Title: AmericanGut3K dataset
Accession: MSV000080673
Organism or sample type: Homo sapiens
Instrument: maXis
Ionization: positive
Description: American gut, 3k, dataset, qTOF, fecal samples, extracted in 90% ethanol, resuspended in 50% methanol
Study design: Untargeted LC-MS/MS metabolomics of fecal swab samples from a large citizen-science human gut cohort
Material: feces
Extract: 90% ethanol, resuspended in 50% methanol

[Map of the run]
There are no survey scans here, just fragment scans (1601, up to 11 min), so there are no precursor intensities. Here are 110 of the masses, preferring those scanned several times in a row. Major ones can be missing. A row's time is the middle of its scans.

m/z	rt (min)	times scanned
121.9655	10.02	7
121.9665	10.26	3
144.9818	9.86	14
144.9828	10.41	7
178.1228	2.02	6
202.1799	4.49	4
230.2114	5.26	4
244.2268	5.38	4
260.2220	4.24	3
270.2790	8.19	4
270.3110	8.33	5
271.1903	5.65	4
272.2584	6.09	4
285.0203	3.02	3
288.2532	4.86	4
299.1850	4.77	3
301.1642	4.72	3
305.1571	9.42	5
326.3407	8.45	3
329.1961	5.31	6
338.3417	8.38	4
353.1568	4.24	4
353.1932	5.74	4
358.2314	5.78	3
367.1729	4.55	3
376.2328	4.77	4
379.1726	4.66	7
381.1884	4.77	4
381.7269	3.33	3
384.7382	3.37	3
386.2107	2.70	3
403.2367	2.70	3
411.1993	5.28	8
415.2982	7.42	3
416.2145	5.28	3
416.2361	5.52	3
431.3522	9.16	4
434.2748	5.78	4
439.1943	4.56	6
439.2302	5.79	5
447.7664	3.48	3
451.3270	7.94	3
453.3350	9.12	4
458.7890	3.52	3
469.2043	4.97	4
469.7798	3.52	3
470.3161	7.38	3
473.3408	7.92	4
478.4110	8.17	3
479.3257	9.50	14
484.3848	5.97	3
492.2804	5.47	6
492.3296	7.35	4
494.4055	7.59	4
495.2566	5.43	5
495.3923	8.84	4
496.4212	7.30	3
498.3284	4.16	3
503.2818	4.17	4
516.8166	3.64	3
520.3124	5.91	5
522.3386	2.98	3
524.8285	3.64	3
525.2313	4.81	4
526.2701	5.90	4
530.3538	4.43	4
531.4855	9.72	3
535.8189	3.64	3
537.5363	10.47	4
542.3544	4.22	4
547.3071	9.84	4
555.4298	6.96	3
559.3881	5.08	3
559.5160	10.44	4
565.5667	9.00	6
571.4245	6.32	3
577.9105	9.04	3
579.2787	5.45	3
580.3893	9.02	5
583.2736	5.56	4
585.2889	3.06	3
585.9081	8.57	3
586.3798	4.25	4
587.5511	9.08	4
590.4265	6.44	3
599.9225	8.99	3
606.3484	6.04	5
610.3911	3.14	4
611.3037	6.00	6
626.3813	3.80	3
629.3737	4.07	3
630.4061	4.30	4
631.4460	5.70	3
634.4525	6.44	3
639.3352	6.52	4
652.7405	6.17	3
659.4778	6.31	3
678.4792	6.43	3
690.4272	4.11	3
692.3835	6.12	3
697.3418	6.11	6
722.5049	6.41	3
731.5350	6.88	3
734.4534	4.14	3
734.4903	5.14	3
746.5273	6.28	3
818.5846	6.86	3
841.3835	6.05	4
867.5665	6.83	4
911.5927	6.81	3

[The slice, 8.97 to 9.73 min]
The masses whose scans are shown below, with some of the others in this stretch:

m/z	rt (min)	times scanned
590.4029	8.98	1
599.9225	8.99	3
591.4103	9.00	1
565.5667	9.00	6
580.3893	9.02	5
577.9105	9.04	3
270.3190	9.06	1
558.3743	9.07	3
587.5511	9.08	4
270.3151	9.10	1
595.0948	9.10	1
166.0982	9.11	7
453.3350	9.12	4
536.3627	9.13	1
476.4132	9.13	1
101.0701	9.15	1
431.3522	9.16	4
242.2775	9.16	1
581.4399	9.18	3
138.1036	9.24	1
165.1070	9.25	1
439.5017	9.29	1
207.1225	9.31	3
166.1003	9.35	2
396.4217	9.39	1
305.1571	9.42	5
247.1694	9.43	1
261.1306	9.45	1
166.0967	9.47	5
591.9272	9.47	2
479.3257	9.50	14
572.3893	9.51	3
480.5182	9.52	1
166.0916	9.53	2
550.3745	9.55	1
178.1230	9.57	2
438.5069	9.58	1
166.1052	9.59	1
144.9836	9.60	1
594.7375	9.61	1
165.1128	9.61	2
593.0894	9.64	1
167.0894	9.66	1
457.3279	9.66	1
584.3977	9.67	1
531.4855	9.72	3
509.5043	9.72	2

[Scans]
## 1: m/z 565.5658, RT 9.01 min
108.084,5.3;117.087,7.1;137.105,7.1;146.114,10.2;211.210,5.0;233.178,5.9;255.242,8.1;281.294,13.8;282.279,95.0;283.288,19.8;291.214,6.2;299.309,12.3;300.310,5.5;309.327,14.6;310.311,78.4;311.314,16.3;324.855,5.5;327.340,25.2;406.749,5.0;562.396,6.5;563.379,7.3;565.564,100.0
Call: Best ion formula, uncertain: C36H73N2O2+. This scan alone may not settle the call.
Possible structures for C36H72N2O2 [M+H]+ (probability):
  15% N-[2-(hexadecanoylamino)ethyl]octadecanamide, CCCCCCCCCCCCCCCCCC(=O)NCCNC(=O)CCCCCCCCCCCCCCC
  9% N-[4-(hexadecanoylamino)butyl]hexadecanamide, CCCCCCCCCCCCCCCC(=O)NCCCCNC(=O)CCCCCCCCCCCCCCC
  76% not listed
Peaks:
  255.242: C15H31N2O+
  281.294: C18H37N2+
  282.279: C18H36NO+
  309.327: C20H41N2+
  310.311: C20H40NO+
  565.564: C36H73N2O2+ precursor

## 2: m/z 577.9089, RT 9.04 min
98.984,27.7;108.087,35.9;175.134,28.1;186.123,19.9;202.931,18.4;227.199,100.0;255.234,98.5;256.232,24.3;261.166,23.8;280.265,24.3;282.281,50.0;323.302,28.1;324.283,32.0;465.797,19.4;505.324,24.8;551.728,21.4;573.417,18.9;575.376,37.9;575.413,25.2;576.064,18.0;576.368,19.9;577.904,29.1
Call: No confident formula. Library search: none.

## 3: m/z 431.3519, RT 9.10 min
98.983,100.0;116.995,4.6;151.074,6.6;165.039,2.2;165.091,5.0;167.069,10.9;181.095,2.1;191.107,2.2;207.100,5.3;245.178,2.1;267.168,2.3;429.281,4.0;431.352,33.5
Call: Best ion formula, uncertain: C28H47O3+. This scan alone may not settle the call. Much of the strong signal is not assigned to this ion.

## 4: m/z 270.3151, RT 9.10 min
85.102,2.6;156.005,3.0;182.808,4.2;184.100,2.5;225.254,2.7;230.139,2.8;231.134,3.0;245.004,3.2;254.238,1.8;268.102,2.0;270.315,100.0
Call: Composition C18H40N+; not identified further.

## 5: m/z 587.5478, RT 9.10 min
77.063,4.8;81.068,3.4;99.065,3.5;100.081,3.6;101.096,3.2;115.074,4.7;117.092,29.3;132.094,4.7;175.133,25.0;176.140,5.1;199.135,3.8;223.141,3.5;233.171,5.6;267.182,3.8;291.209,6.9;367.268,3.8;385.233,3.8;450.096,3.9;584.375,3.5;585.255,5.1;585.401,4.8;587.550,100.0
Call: Best ion formula, uncertain: C36H72N2NaO2+. Another ion of the same compound would help confirm this.
Peaks:
  101.096: C6H13O+
  115.074: C6H11O2+
  117.092: C6H13O2+
  132.094: C10H12+•
  176.140: C10H19NNa+
  223.141: C10H20N2NaO2+
  587.550: C36H72N2NaO2+ precursor

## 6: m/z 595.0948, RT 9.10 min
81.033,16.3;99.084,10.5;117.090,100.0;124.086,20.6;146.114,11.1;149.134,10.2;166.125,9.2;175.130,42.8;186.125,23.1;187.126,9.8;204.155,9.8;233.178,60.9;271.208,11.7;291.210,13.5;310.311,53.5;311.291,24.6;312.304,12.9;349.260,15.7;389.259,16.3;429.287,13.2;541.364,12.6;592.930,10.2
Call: Small ions: 124.086 C6H10N3+. No confident formula. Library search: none.

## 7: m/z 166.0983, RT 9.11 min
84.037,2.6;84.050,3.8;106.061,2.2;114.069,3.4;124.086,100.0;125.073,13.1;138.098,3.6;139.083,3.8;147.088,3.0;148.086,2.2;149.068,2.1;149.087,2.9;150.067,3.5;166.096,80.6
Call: Likely formula C8H11N3O ([M+H]+, ion C8H12N3O+). This scan alone may not settle the call.
Peaks:
  124.086: C6H10N3+ (C2H2O lost)
  166.096: C8H12N3O+ precursor

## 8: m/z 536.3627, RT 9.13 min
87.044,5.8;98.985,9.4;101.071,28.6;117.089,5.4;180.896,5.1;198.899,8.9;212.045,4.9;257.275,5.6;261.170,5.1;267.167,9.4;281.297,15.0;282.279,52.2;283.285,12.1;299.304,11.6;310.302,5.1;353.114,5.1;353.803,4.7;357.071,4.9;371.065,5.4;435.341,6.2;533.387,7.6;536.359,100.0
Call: Small ions: 101.071 C4H9N2O+, 87.044 C4H7O2+. No confident formula. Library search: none.

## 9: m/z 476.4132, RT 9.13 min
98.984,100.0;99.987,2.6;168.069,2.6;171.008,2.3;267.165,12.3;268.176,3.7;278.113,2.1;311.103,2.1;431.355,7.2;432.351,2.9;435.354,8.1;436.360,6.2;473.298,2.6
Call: Best ion formula, uncertain: C30H54NO3+. This scan alone may not settle the call. Much of the strong signal is not assigned to this ion.

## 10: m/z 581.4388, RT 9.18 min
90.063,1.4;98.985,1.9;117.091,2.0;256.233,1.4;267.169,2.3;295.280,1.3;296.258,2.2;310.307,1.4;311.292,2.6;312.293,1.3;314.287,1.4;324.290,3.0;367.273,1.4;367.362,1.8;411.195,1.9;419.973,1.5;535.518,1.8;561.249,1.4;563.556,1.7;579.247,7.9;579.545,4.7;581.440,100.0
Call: Best ion formula, uncertain: C32H62NaO7+. This scan alone may not settle the call.

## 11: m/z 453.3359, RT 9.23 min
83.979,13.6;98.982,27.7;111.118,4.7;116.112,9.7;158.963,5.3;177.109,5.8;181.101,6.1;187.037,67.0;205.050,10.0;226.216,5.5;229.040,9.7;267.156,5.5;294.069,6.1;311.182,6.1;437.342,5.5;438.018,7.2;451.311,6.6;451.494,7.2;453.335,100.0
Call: Best ion formula, uncertain: C30H45O3+.

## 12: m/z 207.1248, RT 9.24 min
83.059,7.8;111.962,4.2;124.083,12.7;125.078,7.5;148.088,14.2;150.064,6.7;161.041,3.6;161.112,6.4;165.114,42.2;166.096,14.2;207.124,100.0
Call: Composition C10H15N4O+; not identified further. This scan alone may not settle the call.

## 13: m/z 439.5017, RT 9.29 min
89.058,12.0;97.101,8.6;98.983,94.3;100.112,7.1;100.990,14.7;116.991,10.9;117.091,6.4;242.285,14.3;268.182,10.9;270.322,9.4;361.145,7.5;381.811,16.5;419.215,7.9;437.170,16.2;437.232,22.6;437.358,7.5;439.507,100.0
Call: Small ions: 100.112 C6H14N+, 97.101 C7H13+. No confident formula. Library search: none.

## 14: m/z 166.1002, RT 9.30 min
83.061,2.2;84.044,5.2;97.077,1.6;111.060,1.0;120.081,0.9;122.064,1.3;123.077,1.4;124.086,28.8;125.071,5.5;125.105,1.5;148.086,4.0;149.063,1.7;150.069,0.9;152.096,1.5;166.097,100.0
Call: Likely formula C8H11N3O ([M+H]+, ion C8H12N3O+).
Possible structures for C8H11N3O [M+H]+ (probability):
  6% N-(2,4-diaminophenyl)acetamide, CC(=O)Nc1ccc(N)cc1N
  5% CC(=O)Nc1ccc(C)c(N)n1 (in silico)
  4% CC(=O)Nc1nc(N)ccc1C (in silico)
  4% CC(=O)Nc1cc(C)cc(N)n1 (in silico)
  81% not listed
Peaks:
  83.061: C4H7N2+ (C4H5NO lost)
  84.044: C4H6NO+ (C4H6N2 lost)
  97.077: C5H9N2+ (C3H3NO lost)
  124.086: C6H10N3+ (C2H2O lost)
  125.071: C6H9N2O+ (C2H3N lost)
  148.086: C8H10N3+ (H2O lost)
  166.097: C8H12N3O+ precursor

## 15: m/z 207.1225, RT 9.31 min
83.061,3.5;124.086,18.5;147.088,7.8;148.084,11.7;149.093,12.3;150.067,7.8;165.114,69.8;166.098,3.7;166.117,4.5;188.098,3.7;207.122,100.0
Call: Composition C10H15N4O+; not identified further. This scan alone may not settle the call.
Peaks:
  83.061: C4H7N2+
  124.086: C6H10N3+ (C4H5NO lost)
  165.114: C8H13N4+ (C2H2O lost)
  166.098: C8H12N3O+ (C2H3N lost)
  207.122: C10H15N4O+ precursor

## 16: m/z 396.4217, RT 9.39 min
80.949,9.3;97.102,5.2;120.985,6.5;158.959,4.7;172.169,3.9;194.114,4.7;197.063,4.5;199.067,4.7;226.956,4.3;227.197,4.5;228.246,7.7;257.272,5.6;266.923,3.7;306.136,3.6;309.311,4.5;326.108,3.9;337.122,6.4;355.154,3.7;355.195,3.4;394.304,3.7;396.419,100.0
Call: Best ion formula, uncertain: C26H54NO+. This scan alone may not settle the call.

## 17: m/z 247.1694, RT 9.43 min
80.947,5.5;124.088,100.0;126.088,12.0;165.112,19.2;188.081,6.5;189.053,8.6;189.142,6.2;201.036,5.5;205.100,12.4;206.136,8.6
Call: Best ion formula, uncertain: C16H23O2+. This scan alone may not settle the call.

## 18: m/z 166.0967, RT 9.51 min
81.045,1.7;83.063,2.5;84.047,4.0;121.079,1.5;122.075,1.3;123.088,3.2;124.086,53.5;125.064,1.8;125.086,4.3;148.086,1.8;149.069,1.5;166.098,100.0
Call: Likely formula C8H11N3O ([M+H]+, ion C8H12N3O+). This scan alone may not settle the call.
Peaks:
  124.086: C6H10N3+ (C2H2O lost)
  166.098: C8H12N3O+ precursor

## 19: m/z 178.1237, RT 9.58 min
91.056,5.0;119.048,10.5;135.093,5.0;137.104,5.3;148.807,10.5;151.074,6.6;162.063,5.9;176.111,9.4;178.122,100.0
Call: Composition C11H16NO+; not identified further. This scan alone may not settle the call.

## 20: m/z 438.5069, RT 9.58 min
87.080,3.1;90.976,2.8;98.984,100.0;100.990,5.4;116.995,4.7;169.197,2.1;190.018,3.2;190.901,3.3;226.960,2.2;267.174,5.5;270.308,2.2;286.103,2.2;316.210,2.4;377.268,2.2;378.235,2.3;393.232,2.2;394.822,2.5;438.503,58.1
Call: Likely inorganic or metal-containing ion.

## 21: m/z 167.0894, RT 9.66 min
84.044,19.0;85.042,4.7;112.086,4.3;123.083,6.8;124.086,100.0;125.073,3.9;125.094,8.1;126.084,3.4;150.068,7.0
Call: Composition C9H12NO2+; not identified further. What was isolated is the M+1 isotope of that ion.

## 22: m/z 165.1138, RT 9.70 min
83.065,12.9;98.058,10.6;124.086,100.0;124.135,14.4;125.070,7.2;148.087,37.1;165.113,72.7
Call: Best ion formula, uncertain: C8H13N4+. This scan alone may not settle the call.
Peaks:
  124.086: C6H10N3+ (C2H3N lost)
  148.087: C8H10N3+ (NH3 lost)
  165.113: C8H13N4+ precursor

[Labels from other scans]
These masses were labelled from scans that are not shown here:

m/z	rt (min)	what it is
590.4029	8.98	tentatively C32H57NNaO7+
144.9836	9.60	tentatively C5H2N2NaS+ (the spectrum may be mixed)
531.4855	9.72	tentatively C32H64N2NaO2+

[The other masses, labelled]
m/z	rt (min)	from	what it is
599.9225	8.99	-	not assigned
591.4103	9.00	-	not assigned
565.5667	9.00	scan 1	tentatively C36H73N2O2+
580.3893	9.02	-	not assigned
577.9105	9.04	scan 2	not assigned
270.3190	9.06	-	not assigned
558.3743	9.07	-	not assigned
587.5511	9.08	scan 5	tentatively C36H72N2NaO2+
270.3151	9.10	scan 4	probably C18H40N+
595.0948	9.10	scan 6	not assigned
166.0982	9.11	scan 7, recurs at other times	probably C8H11N3O [M+H]+ (perhaps background, or a peak's tail)
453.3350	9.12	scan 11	tentatively C30H45O3+
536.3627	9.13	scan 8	not assigned
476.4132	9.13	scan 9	tentatively C30H54NO3+ (the spectrum may be mixed)
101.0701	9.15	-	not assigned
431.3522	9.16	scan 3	tentatively C28H47O3+ (the spectrum may be mixed)
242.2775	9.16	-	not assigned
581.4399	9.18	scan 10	tentatively C32H62NaO7+
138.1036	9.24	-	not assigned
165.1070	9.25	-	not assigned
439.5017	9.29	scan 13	not assigned
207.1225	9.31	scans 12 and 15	probably C10H15N4O+
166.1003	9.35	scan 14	probably C8H11N3O [M+H]+
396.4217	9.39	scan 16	tentatively C26H54NO+
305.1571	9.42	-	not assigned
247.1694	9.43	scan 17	tentatively C16H23O2+
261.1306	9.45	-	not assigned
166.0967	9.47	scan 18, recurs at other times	probably C8H11N3O [M+H]+ (perhaps background, or a peak's tail)
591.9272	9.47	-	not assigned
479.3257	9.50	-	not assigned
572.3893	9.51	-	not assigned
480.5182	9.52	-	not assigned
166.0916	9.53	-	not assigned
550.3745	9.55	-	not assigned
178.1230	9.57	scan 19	probably C11H16NO+
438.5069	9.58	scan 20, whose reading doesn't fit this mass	not assigned
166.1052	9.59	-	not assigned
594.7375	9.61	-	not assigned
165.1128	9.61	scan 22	tentatively C8H13N4+
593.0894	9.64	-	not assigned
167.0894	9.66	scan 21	perhaps an isotope peak of C9H12NO2+
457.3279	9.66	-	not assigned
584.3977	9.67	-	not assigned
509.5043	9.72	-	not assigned